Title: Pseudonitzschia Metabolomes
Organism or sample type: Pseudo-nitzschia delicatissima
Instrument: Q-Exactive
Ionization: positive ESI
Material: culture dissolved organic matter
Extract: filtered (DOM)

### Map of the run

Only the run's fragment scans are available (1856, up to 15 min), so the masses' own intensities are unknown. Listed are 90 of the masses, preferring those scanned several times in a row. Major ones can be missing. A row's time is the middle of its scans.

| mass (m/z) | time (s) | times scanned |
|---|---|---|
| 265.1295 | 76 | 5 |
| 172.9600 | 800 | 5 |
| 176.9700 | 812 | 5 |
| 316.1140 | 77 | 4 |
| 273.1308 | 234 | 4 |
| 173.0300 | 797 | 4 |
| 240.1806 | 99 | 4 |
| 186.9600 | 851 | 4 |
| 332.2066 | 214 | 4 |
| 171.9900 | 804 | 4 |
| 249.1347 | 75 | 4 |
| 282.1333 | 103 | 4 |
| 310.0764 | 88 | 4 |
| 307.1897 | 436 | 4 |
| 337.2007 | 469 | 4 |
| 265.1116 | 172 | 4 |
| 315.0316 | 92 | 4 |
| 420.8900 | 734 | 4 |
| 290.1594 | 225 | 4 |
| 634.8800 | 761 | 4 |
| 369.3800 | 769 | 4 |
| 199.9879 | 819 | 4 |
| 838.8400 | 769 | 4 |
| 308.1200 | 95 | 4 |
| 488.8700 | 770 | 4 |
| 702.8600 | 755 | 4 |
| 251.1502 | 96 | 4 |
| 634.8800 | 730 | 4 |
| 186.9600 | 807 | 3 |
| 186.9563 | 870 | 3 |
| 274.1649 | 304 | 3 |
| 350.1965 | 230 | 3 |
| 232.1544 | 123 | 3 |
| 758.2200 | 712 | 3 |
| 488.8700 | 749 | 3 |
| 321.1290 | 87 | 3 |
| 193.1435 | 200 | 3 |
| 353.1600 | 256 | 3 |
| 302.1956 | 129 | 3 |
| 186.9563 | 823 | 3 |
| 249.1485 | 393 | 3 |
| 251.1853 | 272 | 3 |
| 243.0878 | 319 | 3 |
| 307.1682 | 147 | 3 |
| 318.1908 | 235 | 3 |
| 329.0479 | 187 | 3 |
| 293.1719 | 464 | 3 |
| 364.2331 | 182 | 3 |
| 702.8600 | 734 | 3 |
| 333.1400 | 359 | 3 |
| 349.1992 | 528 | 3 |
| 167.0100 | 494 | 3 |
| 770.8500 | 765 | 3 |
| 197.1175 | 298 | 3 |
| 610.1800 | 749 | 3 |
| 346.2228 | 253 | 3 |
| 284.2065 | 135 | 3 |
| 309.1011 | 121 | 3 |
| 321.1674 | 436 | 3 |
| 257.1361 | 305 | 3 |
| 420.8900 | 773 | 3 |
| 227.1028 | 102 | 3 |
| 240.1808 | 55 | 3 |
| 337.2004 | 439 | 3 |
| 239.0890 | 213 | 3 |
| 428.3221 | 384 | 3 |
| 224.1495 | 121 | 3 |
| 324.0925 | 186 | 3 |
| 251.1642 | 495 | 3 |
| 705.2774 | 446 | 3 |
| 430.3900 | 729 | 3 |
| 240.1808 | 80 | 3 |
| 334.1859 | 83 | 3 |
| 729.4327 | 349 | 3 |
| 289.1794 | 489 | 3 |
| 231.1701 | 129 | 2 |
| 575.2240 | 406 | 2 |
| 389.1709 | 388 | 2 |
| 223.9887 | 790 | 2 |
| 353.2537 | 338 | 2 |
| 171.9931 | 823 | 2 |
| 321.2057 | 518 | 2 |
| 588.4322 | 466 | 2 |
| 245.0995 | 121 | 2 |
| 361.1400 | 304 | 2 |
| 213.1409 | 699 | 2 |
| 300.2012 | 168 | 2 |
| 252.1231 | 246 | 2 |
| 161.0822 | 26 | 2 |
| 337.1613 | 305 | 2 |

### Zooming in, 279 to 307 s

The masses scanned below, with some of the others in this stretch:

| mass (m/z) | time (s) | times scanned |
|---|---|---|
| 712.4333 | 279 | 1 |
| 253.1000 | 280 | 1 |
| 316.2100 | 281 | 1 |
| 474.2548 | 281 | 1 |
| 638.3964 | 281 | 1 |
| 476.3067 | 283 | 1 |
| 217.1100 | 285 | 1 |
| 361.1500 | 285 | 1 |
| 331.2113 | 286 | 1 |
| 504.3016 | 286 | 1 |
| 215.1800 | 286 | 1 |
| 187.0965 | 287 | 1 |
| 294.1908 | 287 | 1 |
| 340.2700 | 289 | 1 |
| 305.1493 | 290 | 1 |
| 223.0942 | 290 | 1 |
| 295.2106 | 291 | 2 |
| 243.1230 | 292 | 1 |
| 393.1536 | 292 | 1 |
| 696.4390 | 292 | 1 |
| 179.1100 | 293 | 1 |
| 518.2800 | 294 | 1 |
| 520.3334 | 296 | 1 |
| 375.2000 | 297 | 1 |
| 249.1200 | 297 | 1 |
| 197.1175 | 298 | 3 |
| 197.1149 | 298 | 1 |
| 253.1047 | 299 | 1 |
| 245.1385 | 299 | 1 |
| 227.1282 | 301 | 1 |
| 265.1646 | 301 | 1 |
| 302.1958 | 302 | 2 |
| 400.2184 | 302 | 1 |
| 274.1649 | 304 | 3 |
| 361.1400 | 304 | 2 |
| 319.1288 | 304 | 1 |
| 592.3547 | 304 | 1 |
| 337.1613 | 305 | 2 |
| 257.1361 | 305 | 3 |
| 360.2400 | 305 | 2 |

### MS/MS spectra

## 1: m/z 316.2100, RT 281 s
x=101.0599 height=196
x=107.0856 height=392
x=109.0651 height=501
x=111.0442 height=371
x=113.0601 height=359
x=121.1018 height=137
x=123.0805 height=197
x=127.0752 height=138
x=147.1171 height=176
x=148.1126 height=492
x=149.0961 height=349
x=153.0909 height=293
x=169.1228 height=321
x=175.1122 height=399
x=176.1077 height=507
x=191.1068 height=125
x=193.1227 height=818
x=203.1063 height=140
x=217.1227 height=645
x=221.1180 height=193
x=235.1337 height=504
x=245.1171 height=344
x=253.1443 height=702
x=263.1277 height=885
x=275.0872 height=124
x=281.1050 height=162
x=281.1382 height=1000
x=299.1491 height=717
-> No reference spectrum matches. No formula scored well. Small ions: 148.1126 C10H14N+, 147.1171 C11H15+, 123.0805 C8H11O+, 121.1018 C9H13+, 113.0601 C6H9O2+, 111.0442 C6H7O2+, 109.0651 C7H9O+, 107.0856 C8H11+, 101.0599 C5H9O2+.

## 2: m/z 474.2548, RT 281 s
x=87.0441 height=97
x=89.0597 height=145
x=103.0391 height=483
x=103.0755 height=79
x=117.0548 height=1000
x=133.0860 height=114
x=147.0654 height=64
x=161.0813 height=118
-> [M+NH4]+ of C19H36O12, probably COC(=O)COCCOCCOCCOCCOCCOCCOCCOCC(=O)O. Estimated probability 0.72. Class: Carboxylic acids and derivatives.
Peak assignments: 161.0813 C7H13O4+ (*CCOCCOCC(=O)OC) | 147.0654 C6H11O4+ | 133.0860 C6H13O3+ | 117.0548 C5H9O3+ (*CCOCC(=O)OC) | 103.0755 C5H11O2+ | 103.0391 C4H7O3+ | 89.0597 C4H9O2+ | 87.0441 C4H7O2+
Chance of each structure for C19H36O12 [M+NH4]+: COC(=O)COCCOCCOCCOCCOCCOCCOCCOCC(=O)O (0.72) | other (0.28)

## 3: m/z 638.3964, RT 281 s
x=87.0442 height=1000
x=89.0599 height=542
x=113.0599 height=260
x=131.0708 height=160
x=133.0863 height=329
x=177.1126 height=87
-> Tentative composition C27H60NO15+. Estimated probability 0.72.
Peak assignments: 177.1126 C8H17O4+ | 133.0863 C6H13O3+ | 131.0708 C6H11O3+ | 113.0599 C6H9O2+ | 89.0599 C4H9O2+ | 87.0442 C4H7O2+

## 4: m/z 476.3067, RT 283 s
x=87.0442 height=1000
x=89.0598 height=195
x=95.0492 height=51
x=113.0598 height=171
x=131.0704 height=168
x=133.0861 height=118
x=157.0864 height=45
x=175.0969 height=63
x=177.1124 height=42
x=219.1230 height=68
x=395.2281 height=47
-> [M+NH4]+ of C20H42O11; best candidate, uncertain: decaethylene glycol, OCCOCCOCCOCCOCCOCCOCCOCCOCCOCCO. Estimated probability 0.61. Class: Organooxygen compounds.
Peak assignments: 395.2281 C18H35O9+ | 219.1230 C10H19O5+ | 177.1124 C8H17O4+ | 175.0969 C8H15O4+ | 157.0864 C8H13O3+ | 133.0861 C6H13O3+ | 131.0704 C6H11O3+ | 113.0598 C6H9O2+ | 95.0492 C6H7O+ | 89.0598 C4H9O2+ | 87.0442 C4H7O2+
Chance of each structure for C20H42O11 [M+NH4]+: decaethylene glycol, OCCOCCOCCOCCOCCOCCOCCOCCOCCOCCO (0.61) | COC(COCCOCCOCCOCCOCCOCCOCCOCCO)OC (0.03) | other (0.36)

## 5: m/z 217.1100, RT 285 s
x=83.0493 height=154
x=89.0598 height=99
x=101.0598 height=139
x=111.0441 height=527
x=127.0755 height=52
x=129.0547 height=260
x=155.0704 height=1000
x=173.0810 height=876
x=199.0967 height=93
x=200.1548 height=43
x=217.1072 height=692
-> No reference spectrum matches. No formula scored well. Small ions: 83.0493 C5H7O+.

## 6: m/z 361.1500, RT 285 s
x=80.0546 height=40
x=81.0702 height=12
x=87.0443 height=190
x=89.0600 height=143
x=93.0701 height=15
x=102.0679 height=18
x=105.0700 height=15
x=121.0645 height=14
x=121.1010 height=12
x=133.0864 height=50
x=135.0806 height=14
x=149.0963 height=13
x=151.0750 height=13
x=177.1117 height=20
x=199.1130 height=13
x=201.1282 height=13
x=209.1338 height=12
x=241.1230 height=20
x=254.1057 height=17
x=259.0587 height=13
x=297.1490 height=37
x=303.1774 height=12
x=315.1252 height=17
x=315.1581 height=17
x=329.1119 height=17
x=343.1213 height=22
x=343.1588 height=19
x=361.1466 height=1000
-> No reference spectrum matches. No formula scored well. Small ions: 149.0963 C10H13O+, 135.0806 C9H11O+, 133.0864 C6H13O3+, 121.1010 C9H13+, 105.0700 C8H9+, 93.0701 C7H9+, 89.0600 C4H9O2+, 87.0443 C4H7O2+, 81.0702 C6H9+. Possible markers: 133.0864 (polyethylene glycol unit), 89.0600 (polyethylene glycol unit).

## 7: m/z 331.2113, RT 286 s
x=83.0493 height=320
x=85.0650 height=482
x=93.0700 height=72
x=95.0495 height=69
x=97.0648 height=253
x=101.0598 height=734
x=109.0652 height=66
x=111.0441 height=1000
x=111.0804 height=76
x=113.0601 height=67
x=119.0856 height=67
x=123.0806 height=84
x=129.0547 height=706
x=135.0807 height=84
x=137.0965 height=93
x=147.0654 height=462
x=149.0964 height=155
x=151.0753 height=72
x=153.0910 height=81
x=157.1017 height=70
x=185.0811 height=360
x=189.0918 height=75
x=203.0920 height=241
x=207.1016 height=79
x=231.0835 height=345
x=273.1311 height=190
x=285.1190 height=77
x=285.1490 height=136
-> Tentative composition C17H31O6+. Another ion of the same compound would help confirm this. Estimated probability 0.68.
Peak assignments: 203.0920 C9H15O5+ | 185.0811 C9H13O4+ | 157.1017 C12H13+ | 153.0910 C9H13O2+ | 151.0753 C9H11O2+ | 149.0964 C10H13O+ | 147.0654 C6H11O4+ | 137.0965 C9H13O+ | 135.0807 C9H11O+ | 129.0547 C6H9O3+ | 123.0806 C8H11O+ | 119.0856 C9H11+ | 113.0601 C6H9O2+ | 111.0804 C7H11O+ | 111.0441 C6H7O2+ | 109.0652 C7H9O+ | 101.0598 C5H9O2+ | 97.0648 C6H9O+ | 95.0495 C6H7O+ | 93.0700 C7H9+ | 85.0650 C5H9O+ | 83.0493 C5H7O+

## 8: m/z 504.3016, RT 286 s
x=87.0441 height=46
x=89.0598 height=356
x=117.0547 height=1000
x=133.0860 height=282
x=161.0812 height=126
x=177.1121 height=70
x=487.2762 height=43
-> [M+NH4]+ of C21H42O12, probably COC(=O)COCCOCCOCCOCCOCCOCCOCCOCCOCCO. Estimated probability 0.79. Class: Carboxylic acids and derivatives.
Peak assignments: 487.2762 C21H43O12+ | 177.1121 C8H17O4+ (*CCOCCOCCOCCO) | 161.0812 C7H13O4+ | 133.0860 C6H13O3+ (*CCOCCOCCO) | 117.0547 C5H9O3+ | 89.0598 C4H9O2+ (*CCOCCO) | 87.0441 C4H7O2+
Chance of each structure for C21H42O12 [M+NH4]+: COC(=O)COCCOCCOCCOCCOCCOCCOCCOCCOCCO (0.79) | other (0.21)

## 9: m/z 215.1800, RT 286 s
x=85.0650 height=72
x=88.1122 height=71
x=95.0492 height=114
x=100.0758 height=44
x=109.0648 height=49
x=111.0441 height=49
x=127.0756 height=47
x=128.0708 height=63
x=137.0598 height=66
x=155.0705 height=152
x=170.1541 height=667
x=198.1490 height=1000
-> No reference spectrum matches. No formula scored well.

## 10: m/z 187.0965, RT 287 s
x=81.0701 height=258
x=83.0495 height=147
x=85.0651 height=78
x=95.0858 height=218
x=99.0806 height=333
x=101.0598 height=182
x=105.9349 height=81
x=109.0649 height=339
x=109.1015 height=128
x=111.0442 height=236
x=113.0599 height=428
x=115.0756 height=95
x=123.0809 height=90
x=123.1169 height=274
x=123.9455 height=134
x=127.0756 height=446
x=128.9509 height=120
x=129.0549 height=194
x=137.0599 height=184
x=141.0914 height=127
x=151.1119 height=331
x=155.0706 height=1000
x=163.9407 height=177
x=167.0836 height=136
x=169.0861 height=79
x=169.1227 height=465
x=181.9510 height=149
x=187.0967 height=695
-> Ion C9H15O4+, likely [M+H]+ of C9H14O4; structure open. Estimated probability 0.76.
Peak assignments: 187.0967 C9H15O4+ (precursor) | 169.0861 C9H13O3+ | 155.0706 C8H11O3+ | 141.0914 C8H13O2+ | 137.0599 C8H9O2+ | 129.0549 C6H9O3+ | 127.0756 C7H11O2+ | 123.0809 C8H11O+ | 115.0756 C6H11O2+ | 113.0599 C6H9O2+ | 111.0442 C6H7O2+ | 109.1015 C8H13+ | 109.0649 C7H9O+ | 101.0598 C5H9O2+ | 99.0806 C6H11O+ | 95.0858 C7H11+ | 85.0651 C5H9O+ | 83.0495 C5H7O+ | 81.0701 C6H9+

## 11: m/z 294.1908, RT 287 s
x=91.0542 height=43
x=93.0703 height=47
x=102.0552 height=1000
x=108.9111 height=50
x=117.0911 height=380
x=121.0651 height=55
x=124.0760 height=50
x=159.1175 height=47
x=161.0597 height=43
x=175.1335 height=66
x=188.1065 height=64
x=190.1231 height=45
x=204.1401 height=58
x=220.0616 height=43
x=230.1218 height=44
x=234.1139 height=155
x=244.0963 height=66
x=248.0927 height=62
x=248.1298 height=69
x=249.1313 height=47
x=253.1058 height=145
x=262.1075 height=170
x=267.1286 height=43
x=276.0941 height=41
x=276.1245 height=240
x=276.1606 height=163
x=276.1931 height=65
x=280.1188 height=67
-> Tentative composition C13H28NO6+. This scan alone may not settle the call. Estimated probability 0.80.
Peak assignments: 190.1231 C12H16NO+ | 175.1335 C9H19O3+ | 161.0597 C10H9O2+ | 159.1175 C12H15+ | 121.0651 C8H9O+ | 117.0911 C6H13O2+ | 93.0703 C7H9+ | 91.0542 C7H7+

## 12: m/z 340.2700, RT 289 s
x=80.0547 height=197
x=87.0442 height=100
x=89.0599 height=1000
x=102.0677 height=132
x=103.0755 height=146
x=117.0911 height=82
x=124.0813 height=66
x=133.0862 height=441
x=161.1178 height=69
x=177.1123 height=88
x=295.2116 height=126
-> Tentative composition C16H38NO6+. Estimated probability 0.59.
Peak assignments: 295.2116 C14H31O6+ | 177.1123 C8H17O4+ | 161.1178 C8H17O3+ | 133.0862 C6H13O3+ | 117.0911 C6H13O2+ | 103.0755 C5H11O2+ | 89.0599 C4H9O2+ | 87.0442 C4H7O2+
Chance of each structure for C16H34O6 [M+NH4]+: CC(C)OCCOCCOCCOCCOCCOC(C)C (0.10) | other (0.90)

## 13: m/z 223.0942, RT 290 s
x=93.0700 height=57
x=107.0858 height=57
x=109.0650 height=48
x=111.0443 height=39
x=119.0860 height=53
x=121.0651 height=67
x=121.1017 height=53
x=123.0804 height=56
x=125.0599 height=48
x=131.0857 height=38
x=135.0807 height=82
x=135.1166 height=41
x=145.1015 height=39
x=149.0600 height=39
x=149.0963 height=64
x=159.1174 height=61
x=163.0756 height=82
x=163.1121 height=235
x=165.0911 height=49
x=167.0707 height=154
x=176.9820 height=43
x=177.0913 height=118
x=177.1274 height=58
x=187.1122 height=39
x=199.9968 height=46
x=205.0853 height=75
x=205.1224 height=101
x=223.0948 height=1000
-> Ion C10H16NaO4+, likely [M+Na]+ of C10H16O4; structure open. Estimated probability 0.76.
Peak assignments: 223.0948 C10H16NaO4+ (precursor) | 167.0707 C9H11O3+ | 165.0911 C10H13O2+ | 163.0756 C10H11O2+ | 149.0963 C10H13O+ | 149.0600 C9H9O2+ | 135.0807 C9H11O+ | 131.0857 C10H11+ | 125.0599 C7H9O2+ | 123.0804 C8H11O+ | 121.1017 C9H13+ | 121.0651 C8H9O+ | 119.0860 C9H11+ | 111.0443 C6H7O2+ | 109.0650 C7H9O+ | 107.0858 C8H11+ | 93.0700 C7H9+

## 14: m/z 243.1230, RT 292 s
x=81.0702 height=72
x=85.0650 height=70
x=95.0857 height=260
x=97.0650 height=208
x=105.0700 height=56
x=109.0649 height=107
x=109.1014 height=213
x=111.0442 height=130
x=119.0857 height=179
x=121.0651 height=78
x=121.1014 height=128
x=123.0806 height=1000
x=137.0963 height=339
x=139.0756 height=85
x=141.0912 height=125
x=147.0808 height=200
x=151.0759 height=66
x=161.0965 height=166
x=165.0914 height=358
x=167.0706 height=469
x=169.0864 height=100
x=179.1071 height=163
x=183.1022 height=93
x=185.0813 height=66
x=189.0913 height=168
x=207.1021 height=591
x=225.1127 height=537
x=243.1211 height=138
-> Ion C12H19O5+, likely [M+H]+ of C12H18O5; structure open. Estimated probability 0.75.
Peak assignments: 243.1211 C12H19O5+ (precursor) | 225.1127 C12H17O4+ | 207.1021 C12H15O3+ | 189.0913 C12H13O2+ | 185.0813 C9H13O4+ | 183.1022 C10H15O3+ | 179.1071 C11H15O2+ | 169.0864 C9H13O3+ | 167.0706 C9H11O3+ | 165.0914 C10H13O2+ | 161.0965 C11H13O+ | 151.0759 C9H11O2+ | 147.0808 C10H11O+ | 141.0912 C8H13O2+ | 139.0756 C8H11O2+ | 137.0963 C9H13O+ | 123.0806 C8H11O+ | 121.1014 C9H13+ | 121.0651 C8H9O+ | 119.0857 C9H11+ | 111.0442 C6H7O2+ | 109.1014 C8H13+ | 109.0649 C7H9O+ | 105.0700 C8H9+ | 97.0650 C6H9O+ | 95.0857 C7H11+ | 85.0650 C5H9O+ | 81.0702 C6H9+

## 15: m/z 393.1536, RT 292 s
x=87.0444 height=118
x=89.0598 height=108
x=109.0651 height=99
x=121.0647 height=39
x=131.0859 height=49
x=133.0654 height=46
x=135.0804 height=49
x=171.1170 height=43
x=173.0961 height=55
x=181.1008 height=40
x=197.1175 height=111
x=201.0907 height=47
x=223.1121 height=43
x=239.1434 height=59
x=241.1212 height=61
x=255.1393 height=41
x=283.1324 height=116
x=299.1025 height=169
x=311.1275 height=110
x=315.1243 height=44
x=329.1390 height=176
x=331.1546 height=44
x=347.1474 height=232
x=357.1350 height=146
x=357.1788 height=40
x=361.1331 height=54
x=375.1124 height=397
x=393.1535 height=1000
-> Tentative composition C20H25O8+. This scan alone may not settle the call. Estimated probability 0.81.
Peak assignments: 393.1535 C20H25O8+ (precursor) | 357.1350 C20H21O6+ | 331.1546 C19H23O5+ | 329.1390 C19H21O5+ | 315.1243 C18H19O5+ | 311.1275 C19H19O4+ | 283.1324 C18H19O3+ | 255.1393 C17H19O2+ | 239.1434 C17H19O+ | 223.1121 C16H15O+ | 201.0907 C13H13O2+ | 197.1175 C11H17O3+ | 181.1008 C14H13+ | 173.0961 C12H13O+ | 171.1170 C13H15+ | 135.0804 C9H11O+ | 133.0654 C9H9O+ | 131.0859 C10H11+ | 121.0647 C8H9O+ | 109.0651 C7H9O+ | 89.0598 C4H9O2+ | 87.0444 C4H7O2+

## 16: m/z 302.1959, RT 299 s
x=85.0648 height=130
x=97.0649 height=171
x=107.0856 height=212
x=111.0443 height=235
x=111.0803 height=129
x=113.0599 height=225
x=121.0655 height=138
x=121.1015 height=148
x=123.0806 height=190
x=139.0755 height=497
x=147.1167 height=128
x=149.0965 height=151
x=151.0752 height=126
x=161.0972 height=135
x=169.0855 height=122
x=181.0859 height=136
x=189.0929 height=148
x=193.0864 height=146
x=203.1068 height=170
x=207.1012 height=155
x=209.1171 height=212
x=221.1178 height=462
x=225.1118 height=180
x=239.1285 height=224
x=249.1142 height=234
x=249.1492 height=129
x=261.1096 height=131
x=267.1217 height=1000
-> Ion formula C15H28NO5+; adduct and structure open. This scan alone may not settle the call. Estimated probability 0.92.
Peak assignments: 249.1492 C15H21O3+ | 239.1285 C13H19O4+ | 225.1118 C12H17O4+ | 221.1178 C13H17O3+ | 209.1171 C12H17O3+ | 207.1012 C12H15O3+ | 203.1068 C13H15O2+ | 169.0855 C9H13O3+ | 161.0972 C11H13O+ | 151.0752 C9H11O2+ | 149.0965 C10H13O+ | 147.1167 C11H15+ | 139.0755 C8H11O2+ | 123.0806 C8H11O+ | 121.1015 C9H13+ | 121.0655 C8H9O+ | 113.0599 C6H9O2+ | 111.0803 C7H11O+ | 111.0443 C6H7O2+ | 107.0856 C8H11+ | 97.0649 C6H9O+ | 85.0648 C5H9O+

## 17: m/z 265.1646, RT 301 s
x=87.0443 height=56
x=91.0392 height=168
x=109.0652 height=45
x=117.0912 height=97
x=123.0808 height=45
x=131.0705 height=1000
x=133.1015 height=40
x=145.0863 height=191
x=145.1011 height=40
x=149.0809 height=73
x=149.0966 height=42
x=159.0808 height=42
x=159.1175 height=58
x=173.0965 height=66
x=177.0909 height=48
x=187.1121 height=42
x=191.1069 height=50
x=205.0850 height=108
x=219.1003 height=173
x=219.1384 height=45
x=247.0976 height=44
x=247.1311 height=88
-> Ion C12H25O6+, likely [M+H]+ of C12H24O6; structure open. Estimated probability 0.93.
Peak assignments: 177.0909 C11H13O2+ | 149.0966 C10H13O+ | 149.0809 C6H13O4+ | 145.1011 C11H13+ | 145.0863 C7H13O3+ | 133.1015 C10H13+ | 131.0705 C6H11O3+ | 123.0808 C8H11O+ | 117.0912 C6H13O2+ | 109.0652 C7H9O+ | 91.0392 C3H7O3+ | 87.0443 C4H7O2+

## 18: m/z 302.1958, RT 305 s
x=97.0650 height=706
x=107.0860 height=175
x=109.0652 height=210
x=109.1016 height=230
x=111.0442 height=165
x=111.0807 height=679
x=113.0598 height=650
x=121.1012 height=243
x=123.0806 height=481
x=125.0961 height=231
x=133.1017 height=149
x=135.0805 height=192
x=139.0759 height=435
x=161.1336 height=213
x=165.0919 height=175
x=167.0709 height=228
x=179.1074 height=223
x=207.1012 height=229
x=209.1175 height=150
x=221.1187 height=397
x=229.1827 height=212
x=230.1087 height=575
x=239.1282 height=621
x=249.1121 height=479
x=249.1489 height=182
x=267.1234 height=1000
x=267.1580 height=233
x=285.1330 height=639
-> Ion C15H28NO5+, likely [M+NH4]+ of C15H24O5; structure open. Estimated probability 0.75.
Peak assignments: 249.1489 C15H21O3+ | 239.1282 C13H19O4+ | 209.1175 C12H17O3+ | 207.1012 C12H15O3+ | 165.0919 C10H13O2+ | 161.1336 C12H17+ | 139.0759 C8H11O2+ | 135.0805 C9H11O+ | 133.1017 C10H13+ | 125.0961 C8H13O+ | 123.0806 C8H11O+ | 121.1012 C9H13+ | 113.0598 C6H9O2+ | 111.0807 C7H11O+ | 111.0442 C6H7O2+ | 109.1016 C8H13+ | 109.0652 C7H9O+ | 107.0860 C8H11+ | 97.0650 C6H9O+

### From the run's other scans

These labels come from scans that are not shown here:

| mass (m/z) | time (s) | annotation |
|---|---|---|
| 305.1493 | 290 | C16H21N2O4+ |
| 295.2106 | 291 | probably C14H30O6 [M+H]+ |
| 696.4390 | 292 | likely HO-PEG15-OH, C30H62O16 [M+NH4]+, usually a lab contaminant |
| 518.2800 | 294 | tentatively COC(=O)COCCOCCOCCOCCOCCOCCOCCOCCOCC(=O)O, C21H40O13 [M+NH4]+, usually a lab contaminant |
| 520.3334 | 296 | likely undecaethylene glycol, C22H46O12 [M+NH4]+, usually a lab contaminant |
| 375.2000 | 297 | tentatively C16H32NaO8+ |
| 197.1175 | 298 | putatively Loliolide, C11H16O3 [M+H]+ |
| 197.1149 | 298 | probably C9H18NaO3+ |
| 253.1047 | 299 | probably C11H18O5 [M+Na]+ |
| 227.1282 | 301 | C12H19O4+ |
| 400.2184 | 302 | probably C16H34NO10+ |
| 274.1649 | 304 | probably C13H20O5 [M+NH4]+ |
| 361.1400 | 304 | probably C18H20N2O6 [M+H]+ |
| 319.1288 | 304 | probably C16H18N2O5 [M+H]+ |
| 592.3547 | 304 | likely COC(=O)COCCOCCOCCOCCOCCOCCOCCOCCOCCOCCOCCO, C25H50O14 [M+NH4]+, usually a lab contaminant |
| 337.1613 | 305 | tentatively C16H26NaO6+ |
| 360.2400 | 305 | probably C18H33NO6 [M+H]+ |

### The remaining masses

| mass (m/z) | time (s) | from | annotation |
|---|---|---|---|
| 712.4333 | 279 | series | likely a PEG-type polymer or detergent, one of a series 44.026 Da apart in neutral mass |
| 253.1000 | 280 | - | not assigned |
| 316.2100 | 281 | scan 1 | not assigned |
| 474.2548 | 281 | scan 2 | likely COC(=O)COCCOCCOCCOCCOCCOCCOCCOCC(=O)O, C19H36O12 [M+NH4]+, usually a lab contaminant |
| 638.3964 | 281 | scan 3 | tentatively C27H60NO15+ |
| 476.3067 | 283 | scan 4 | tentatively decaethylene glycol, C20H42O11 [M+NH4]+, usually a lab contaminant |
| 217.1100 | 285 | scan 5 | not assigned |
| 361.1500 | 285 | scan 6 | not assigned |
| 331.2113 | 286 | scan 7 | tentatively C17H31O6+ |
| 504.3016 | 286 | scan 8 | likely COC(=O)COCCOCCOCCOCCOCCOCCOCCOCCOCCO, C21H42O12 [M+NH4]+, usually a lab contaminant |
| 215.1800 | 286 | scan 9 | not assigned |
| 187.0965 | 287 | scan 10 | probably C9H14O4 [M+H]+ |
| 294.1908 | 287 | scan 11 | tentatively C13H28NO6+ |
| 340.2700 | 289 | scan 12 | tentatively C16H38NO6+ |
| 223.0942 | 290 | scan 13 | probably C10H16O4 [M+Na]+ |
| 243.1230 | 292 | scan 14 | probably C12H18O5 [M+H]+ |
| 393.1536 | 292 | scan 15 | tentatively C20H25O8+ |
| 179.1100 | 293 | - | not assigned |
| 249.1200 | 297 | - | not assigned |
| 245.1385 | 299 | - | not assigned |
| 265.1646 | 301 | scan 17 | probably C12H24O6 [M+H]+ |
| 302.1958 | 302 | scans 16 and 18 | probably C15H24O5 [M+NH4]+ |
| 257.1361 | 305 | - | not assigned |